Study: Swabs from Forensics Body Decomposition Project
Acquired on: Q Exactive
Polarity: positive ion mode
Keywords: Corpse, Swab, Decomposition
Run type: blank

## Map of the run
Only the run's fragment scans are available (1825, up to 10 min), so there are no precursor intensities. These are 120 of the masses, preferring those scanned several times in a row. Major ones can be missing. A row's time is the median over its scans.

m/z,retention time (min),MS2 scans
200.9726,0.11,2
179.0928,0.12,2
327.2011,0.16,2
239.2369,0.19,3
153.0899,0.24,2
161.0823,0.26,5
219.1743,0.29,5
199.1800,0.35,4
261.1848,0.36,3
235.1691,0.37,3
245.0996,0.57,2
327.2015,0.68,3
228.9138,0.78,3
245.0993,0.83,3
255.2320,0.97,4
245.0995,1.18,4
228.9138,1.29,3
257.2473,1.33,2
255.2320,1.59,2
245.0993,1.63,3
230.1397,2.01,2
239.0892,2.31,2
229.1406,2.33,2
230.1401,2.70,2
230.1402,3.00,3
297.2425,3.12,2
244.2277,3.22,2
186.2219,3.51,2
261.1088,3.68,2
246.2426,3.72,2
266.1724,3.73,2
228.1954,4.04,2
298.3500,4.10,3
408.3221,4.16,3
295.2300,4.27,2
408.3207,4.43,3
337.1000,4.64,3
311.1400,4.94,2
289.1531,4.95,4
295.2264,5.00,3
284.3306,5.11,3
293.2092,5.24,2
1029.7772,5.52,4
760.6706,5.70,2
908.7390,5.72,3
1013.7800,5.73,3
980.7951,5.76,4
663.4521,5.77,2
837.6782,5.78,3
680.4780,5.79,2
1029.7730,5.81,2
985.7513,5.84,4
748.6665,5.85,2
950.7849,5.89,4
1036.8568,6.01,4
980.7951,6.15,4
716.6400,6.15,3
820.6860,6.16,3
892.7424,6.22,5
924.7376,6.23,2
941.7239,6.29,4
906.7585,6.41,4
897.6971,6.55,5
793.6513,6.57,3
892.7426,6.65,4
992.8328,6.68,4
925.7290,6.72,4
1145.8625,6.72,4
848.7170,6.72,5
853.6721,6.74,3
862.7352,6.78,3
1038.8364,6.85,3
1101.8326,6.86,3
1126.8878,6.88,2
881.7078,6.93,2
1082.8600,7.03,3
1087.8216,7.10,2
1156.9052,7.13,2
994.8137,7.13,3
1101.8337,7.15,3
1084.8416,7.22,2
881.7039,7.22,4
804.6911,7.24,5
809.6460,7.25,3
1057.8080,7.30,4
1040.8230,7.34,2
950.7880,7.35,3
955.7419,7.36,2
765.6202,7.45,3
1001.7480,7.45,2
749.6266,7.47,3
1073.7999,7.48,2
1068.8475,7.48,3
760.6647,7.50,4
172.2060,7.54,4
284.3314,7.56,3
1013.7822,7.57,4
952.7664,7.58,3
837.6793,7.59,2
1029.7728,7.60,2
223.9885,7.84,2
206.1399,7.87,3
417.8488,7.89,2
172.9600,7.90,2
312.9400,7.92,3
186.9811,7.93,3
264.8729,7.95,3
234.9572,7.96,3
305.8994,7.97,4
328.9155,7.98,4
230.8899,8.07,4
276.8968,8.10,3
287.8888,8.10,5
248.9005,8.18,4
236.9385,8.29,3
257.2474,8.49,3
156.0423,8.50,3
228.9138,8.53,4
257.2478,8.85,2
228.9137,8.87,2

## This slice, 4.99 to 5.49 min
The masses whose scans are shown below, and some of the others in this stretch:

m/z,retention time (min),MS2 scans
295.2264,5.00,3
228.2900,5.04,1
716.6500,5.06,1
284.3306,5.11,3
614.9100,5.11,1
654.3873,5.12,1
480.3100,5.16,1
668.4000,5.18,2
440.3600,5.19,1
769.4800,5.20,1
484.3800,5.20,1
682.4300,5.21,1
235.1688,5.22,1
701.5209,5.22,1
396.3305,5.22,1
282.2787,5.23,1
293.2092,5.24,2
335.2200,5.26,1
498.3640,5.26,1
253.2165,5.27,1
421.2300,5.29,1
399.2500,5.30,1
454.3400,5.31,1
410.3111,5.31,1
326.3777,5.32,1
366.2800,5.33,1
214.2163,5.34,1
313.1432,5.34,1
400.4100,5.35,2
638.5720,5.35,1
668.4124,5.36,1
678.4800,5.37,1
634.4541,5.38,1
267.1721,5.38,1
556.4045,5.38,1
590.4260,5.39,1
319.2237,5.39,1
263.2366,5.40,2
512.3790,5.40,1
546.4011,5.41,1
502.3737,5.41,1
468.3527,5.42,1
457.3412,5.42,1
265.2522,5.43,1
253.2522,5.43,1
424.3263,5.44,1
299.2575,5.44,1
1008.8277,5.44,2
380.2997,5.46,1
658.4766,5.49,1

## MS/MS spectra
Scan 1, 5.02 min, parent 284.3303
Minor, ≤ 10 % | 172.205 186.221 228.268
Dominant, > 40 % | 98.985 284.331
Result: Ion formula probably C19H42N+.

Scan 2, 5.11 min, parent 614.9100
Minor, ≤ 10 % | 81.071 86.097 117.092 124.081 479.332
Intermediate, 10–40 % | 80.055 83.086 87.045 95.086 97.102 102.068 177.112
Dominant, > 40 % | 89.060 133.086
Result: Low-mass fragments fit 117.092 C6H13O2+, 97.102 C7H13+, 95.086 C7H11+, 89.060 C4H9O2+, 87.045 C4H7O2+, 86.097 C5H12N+, 83.086 C6H11+, 81.071 C6H9+.

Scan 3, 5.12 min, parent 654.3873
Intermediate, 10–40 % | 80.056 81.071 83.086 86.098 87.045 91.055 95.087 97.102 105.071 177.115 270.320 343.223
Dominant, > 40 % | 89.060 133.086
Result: Low-mass fragments fit 105.071 C8H9+, 97.102 C7H13+, 95.087 C7H11+, 91.055 C7H7+, 89.060 C4H9O2+, 87.045 C4H7O2+, 86.098 C5H12N+, 83.086 C6H11+, 81.071 C6H9+.

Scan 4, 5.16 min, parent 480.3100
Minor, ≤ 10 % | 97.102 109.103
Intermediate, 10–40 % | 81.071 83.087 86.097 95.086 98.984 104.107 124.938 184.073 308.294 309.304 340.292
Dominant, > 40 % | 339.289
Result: The ion is C23H47NO7P+. (p = 1.00). Likely class: Glycerophospholipids.
Peak assignments: 339.289 C21H39O3+ | 308.294 C20H38NO+ | 184.073 C5H15NO4P+ | 109.103 C8H13+ | 104.107 C5H14NO+ | 98.984 H4O4P+ | 97.102 C7H13+ | 95.086 C7H11+ | 86.097 C5H12N+ | 83.087 C6H11+ | 81.071 C6H9+

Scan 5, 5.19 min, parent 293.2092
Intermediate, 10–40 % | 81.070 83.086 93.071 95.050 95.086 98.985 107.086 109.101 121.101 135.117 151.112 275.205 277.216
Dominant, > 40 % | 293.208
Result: Low-mass fragments fit 121.101 C9H13+, 109.101 C8H13+, 107.086 C8H11+, 95.086 C7H11+, 93.071 C7H9+, 83.086 C6H11+, 81.070 C6H9+.

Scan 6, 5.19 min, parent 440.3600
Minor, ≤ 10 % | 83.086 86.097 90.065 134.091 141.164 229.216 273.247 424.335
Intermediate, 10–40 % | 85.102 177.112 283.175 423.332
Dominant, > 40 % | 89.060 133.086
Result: Ion C22H50NO7+, likely [M+NH4]+ of C22H46O7; structure open. (p = 0.99). Likely class: Organooxygen compounds.
Possible structures for C22H46O7 [M+NH4]+ (probability): 0.45 CCCCCCCCCCOCCOCCOCCOCCOCCOCCO | 0.06 CC(C)CCCCCCCOCCOCCOCCOCCOCCOCCO | 0.49 other
Peak assignments: 423.332 C22H47O7+ | 283.175 C12H27O7+ | 229.216 C14H29O2+ | 177.112 C8H17O4+ | 141.164 C10H21+ | 133.086 C6H13O3+ | 89.060 C4H9O2+ | 85.102 C6H13+ | 83.086 C6H11+

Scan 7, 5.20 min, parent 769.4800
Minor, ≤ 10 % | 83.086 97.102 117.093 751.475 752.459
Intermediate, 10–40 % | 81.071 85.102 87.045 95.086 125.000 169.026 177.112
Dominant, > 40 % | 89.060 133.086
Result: Low-mass fragments fit 97.102 C7H13+, 95.086 C7H11+, 89.060 C4H9O2+, 87.045 C4H7O2+, 85.102 C6H13+, 83.086 C6H11+, 81.071 C6H9+.

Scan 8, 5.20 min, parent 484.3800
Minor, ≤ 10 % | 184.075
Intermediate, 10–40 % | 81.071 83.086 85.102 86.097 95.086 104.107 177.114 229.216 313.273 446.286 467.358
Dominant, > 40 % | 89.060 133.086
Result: The ion is C24H54NO8+. (p = 1.00). Likely class: Organooxygen compounds.
Peak assignments: 467.358 C24H51O8+ | 229.216 C14H29O2+ | 133.086 C6H13O3+ | 95.086 C7H11+ | 89.060 C4H9O2+ | 85.102 C6H13+ | 83.086 C6H11+ | 81.071 C6H9+

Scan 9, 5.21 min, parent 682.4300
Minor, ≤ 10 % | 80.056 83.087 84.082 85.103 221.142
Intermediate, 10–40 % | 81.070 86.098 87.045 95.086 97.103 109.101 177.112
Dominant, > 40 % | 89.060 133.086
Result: Ranked ion formulas (unconfirmed): C40H60NO8+, score 0.19. Low-mass fragments fit 109.101 C8H13+, 97.103 C7H13+, 95.086 C7H11+, 89.060 C4H9O2+, 87.045 C4H7O2+, 86.098 C5H12N+, 85.103 C6H13+, 84.082 C5H10N+, 83.087 C6H11+, 81.070 C6H9+.

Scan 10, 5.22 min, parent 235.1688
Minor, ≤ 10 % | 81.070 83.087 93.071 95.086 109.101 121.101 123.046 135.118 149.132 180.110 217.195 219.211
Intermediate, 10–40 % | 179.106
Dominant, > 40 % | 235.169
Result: Ion C15H23O2+, likely [M+H]+ of C15H22O2; structure open. (p = 0.89).
Peak assignments: 235.169 C15H23O2+ (precursor) | 179.106 C11H15O2+ | 149.132 C11H17+ | 135.118 C10H15+ | 123.046 C7H7O2+ | 121.101 C9H13+ | 109.101 C8H13+ | 95.086 C7H11+ | 93.071 C7H9+ | 83.087 C6H11+ | 81.070 C6H9+

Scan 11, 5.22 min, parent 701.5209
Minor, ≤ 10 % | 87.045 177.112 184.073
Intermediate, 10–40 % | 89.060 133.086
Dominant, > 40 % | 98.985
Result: Low-mass fragments fit 89.060 C4H9O2+, 87.045 C4H7O2+.

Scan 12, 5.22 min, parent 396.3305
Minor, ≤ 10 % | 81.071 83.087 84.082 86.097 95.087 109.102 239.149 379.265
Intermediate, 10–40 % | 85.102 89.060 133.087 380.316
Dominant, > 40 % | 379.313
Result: Ion C20H46NO6+, likely [M+NH4]+ of C20H42O6; structure open. Some main peaks are unassigned, so the spectrum may be mixed.

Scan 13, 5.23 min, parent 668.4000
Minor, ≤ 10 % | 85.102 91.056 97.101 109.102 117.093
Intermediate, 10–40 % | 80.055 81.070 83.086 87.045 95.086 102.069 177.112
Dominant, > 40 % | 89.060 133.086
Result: Ranked ion formulas (unconfirmed): C35H58NO11+, score 0.22. Low-mass fragments fit 109.102 C8H13+, 97.101 C7H13+, 95.086 C7H11+, 91.056 C7H7+, 89.060 C4H9O2+, 87.045 C4H7O2+, 85.102 C6H13+, 83.086 C6H11+, 81.070 C6H9+.

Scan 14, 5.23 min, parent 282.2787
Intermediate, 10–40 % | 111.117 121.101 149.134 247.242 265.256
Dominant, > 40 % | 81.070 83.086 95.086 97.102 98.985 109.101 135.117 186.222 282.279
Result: The ion is C18H36NO+. (p = 1.00). Likely class: Fatty Acyls.
Peak assignments: 282.279 C18H36NO+ (precursor) | 247.242 C18H31+ | 186.222 C12H28N+ | 135.117 C10H15+ | 121.101 C9H13+ | 111.117 C8H15+ | 109.101 C8H13+ | 97.102 C7H13+ | 95.086 C7H11+ | 83.086 C6H11+ | 81.070 C6H9+

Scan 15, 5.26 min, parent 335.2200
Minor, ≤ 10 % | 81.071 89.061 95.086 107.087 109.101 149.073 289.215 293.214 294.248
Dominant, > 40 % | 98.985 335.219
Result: Ion formula probably C18H32NaO4+. Another ion of the same compound would help confirm this. (p = 0.88).
Peak assignments: 335.219 C18H32NaO4+ (precursor) | 293.214 C18H29O3+ | 289.215 C17H30NaO2+ | 109.101 C8H13+ | 107.087 C8H11+ | 95.086 C7H11+ | 81.071 C6H9+

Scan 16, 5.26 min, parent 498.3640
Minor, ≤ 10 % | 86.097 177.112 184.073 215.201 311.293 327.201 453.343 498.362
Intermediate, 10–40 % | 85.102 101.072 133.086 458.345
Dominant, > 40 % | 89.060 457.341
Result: Low-mass fragments fit 101.072 C4H9N2O+, 89.060 C4H9O2+, 85.102 C6H13+.

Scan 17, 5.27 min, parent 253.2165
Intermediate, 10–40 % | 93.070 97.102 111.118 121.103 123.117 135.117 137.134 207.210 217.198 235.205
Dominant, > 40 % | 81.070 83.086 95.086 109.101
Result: Level 3: related to FA 20:2, with -C4H8 (-56.0626 Da). Ion C16H29O2+, neutral C16H28O2. Most simply C4H8 fewer (shorter chain), position undetermined. The link is tentative.
Peak assignments: 235.205 C16H27O+ | 135.117 C10H15+ | 123.117 C9H15+ | 121.103 C9H13+ | 111.118 C8H15+ | 109.101 C8H13+ | 97.102 C7H13+ | 95.086 C7H11+ | 93.070 C7H9+ | 83.086 C6H11+ | 81.070 C6H9+

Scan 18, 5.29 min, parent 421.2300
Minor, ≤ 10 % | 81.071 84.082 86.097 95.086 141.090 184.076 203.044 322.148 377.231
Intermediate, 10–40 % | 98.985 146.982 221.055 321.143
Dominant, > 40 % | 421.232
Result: [M+Na]+ of C18H39O7P. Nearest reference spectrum Tri(butoxyethyl)phosphate, O(CCOCCCC)P(=O)(OCCOCCCC)OCCOCCCC; the fit is partial, so an isomer is as likely. Compound class: Organic phosphoric acids and derivatives.
Peak assignments: 421.232 C18H39NaO7P+ (precursor) | 321.143 C12H27NaO6P+ | 221.055 C6H15NaO5P+ | 203.044 C6H13NaO4P+ | 146.982 C2H5NaO4P+ | 141.090 C8H13O2+

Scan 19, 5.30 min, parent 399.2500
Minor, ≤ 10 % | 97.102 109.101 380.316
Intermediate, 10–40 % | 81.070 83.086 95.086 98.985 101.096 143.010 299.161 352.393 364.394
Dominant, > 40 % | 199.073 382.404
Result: Comes out with scan 18, and together they fit one molecule, C18H39O7P, as [M+Na]+ there and [M+H]+ here. That would make the ion C18H40O7P+.
Peak assignments: 299.161 C12H28O6P+ | 199.073 C6H16O5P+ | 143.010 C2H8O5P+ | 109.101 C8H13+ | 101.096 C6H13O+ | 98.985 H4O4P+ | 97.102 C7H13+ | 95.086 C7H11+ | 83.086 C6H11+ | 81.070 C6H9+

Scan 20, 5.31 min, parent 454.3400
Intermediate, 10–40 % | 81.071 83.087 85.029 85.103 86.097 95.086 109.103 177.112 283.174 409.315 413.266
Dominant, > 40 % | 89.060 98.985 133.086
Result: The ion is C22H48NO8+. (p = 0.98). Likely class: Carboxylic acids and derivatives.
Peak assignments: 409.315 C21H45O7+ | 283.174 C12H27O7+ | 177.112 C8H17O4+ | 133.086 C6H13O3+ | 109.103 C8H13+ | 95.086 C7H11+ | 89.060 C4H9O2+ | 85.103 C6H13+ | 85.029 C4H5O2+ | 83.087 C6H11+ | 81.071 C6H9+

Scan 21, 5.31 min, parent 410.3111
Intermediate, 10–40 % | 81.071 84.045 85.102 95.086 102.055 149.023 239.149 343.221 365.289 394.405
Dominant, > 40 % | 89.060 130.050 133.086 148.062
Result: The ion is C20H44NO7+. This scan alone may not settle the call. (p = 0.90).
Peak assignments: 365.289 C19H41O6+ | 239.149 C10H23O6+ | 133.086 C6H13O3+ | 95.086 C7H11+ | 89.060 C4H9O2+ | 85.102 C6H13+ | 81.071 C6H9+

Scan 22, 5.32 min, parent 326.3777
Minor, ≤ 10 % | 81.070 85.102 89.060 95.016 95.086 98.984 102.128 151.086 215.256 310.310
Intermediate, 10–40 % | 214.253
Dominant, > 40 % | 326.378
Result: Ion formula probably C22H48N+. This scan alone may not settle the call. (p = 0.76).
Peak assignments: 326.378 C22H48N+ (precursor) | 214.253 C14H32N+ | 102.128 C6H16N+ | 85.102 C6H13+

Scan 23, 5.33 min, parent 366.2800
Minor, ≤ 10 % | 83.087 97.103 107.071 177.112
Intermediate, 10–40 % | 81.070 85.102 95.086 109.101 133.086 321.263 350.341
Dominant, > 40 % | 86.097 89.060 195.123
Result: Low-mass fragments fit 109.101 C8H13+, 107.071 C4H11O3+, 97.103 C7H13+, 95.086 C7H11+, 89.060 C4H9O2+, 86.097 C5H12N+, 85.102 C6H13+, 83.087 C6H11+, 81.070 C6H9+.

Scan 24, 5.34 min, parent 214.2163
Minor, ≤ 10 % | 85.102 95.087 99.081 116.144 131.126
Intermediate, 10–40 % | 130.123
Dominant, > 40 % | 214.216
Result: Ion C13H28NO+, likely [M+H]+ of C13H27NO; structure open. (p = 0.99).
Peak assignments: 214.216 C13H28NO+ (precursor) | 130.123 C7H16NO+ | 116.144 C7H18N+ | 99.081 C6H11O+ | 95.087 C7H11+ | 85.102 C6H13+

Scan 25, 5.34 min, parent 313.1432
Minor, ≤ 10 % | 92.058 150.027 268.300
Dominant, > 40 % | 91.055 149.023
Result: [M+H]+ of C19H20O4: Benzyl butyl phthalate, CCCCOC(=O)c1ccccc1C(=O)OCc1ccccc1, or an isomer much like it. (p = 0.93). Likely class: Benzene and substituted derivatives.
Peak assignments: 149.023 C8H5O3+ | 91.055 C7H7+

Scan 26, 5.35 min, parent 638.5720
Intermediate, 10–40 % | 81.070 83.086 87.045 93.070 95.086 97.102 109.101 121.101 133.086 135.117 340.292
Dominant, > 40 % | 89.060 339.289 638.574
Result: diacylglycerol; DG 18:1_18:1; C39H72O5; [M+NH4]+.
Peak assignments: 638.574 C39H76NO5+ (precursor) | 339.289 C21H39O3+ | 135.117 C10H15+ | 121.101 C9H13+ | 109.101 C8H13+ | 97.102 C7H13+ | 95.086 C7H11+ | 93.070 C7H9+ | 87.045 C4H7O2+ | 83.086 C6H11+ | 81.070 C6H9+

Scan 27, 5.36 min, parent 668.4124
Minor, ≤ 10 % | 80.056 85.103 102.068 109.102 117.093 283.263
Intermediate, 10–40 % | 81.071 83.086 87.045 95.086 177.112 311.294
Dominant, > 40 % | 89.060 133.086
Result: Ranked ion formulas (unconfirmed): C32H63NO11P+, score 0.30. Low-mass fragments fit 117.093 C6H13O2+, 109.102 C8H13+, 95.086 C7H11+, 89.060 C4H9O2+, 87.045 C4H7O2+, 85.103 C6H13+, 83.086 C6H11+, 81.071 C6H9+.

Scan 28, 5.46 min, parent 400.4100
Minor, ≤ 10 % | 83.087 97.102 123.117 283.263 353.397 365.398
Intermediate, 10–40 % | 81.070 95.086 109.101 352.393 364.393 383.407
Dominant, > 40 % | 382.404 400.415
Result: Low-mass fragments fit 109.101 C8H13+, 97.102 C7H13+, 95.086 C7H11+, 83.087 C6H11+, 81.070 C6H9+.

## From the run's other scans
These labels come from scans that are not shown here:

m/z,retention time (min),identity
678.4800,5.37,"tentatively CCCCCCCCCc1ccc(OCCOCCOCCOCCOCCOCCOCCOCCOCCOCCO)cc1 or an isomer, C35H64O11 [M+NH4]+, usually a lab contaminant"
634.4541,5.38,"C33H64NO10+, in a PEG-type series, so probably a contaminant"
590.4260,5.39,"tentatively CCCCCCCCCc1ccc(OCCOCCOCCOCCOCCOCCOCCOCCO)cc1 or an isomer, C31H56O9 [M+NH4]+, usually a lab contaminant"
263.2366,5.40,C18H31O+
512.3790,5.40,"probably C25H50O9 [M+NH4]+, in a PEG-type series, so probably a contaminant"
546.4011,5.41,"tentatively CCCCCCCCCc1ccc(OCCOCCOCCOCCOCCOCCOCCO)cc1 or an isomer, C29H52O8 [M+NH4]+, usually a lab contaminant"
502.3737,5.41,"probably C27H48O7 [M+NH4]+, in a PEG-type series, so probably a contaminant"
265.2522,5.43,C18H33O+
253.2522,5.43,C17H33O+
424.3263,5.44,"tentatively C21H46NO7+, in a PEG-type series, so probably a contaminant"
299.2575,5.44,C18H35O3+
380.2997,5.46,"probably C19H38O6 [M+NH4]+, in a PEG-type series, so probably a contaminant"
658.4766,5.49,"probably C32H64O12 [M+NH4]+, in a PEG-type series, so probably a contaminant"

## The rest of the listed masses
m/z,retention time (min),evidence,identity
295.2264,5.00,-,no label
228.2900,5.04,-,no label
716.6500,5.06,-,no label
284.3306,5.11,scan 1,tentatively C19H42N+
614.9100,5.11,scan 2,no label
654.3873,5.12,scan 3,no label
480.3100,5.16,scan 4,C23H47NO7P+
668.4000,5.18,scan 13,no label
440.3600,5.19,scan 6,probably C22H46O7 [M+NH4]+
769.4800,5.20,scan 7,no label
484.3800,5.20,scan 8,C24H54NO8+
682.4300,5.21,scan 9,no label
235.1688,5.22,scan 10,probably C15H22O2 [M+H]+
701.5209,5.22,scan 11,no label
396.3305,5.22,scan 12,probably C20H42O6 [M+NH4]+ (the spectrum may be mixed)
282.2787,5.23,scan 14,C18H36NO+
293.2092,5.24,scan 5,no label
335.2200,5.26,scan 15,tentatively C18H32NaO4+
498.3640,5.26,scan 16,no label
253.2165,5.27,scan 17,C16H29O2+
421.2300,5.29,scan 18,"tentatively Tri(butoxyethyl)phosphate or an isomer, C18H39O7P [M+Na]+, usually a lab contaminant"
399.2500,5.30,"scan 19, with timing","probably [M+H]+ of the molecule that gives 421.2300 (tentatively Tri(butoxyethyl)phosphate or an isomer), usually a lab contaminant"
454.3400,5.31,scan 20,C22H48NO8+
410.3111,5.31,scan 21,probably C20H44NO7+
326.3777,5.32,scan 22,tentatively C22H48N+
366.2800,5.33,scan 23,no label
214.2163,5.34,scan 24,probably C13H27NO [M+H]+
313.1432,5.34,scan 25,"Benzyl butyl phthalate or an isomer, C19H20O4 [M+H]+, usually a lab contaminant"
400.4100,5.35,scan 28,no label
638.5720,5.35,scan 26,"DG 18:1_18:1, C39H72O5 [M+NH4]+"
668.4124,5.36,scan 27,no label
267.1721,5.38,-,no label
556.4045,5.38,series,"probably a PEG-type polymer or detergent, in a series 44.026 Da apart in neutral mass"
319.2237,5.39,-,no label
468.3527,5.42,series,"probably a PEG-type polymer or detergent, in a series 44.026 Da apart in neutral mass"
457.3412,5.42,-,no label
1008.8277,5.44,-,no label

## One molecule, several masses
- At 5.29 min, 2 masses probably come from one molecule, tentatively Tri(butoxyethyl)phosphate or an isomer (C18H39O7P), usually a lab contaminant: 421.2300 [M+Na]+ and 399.2500 [M+H]+.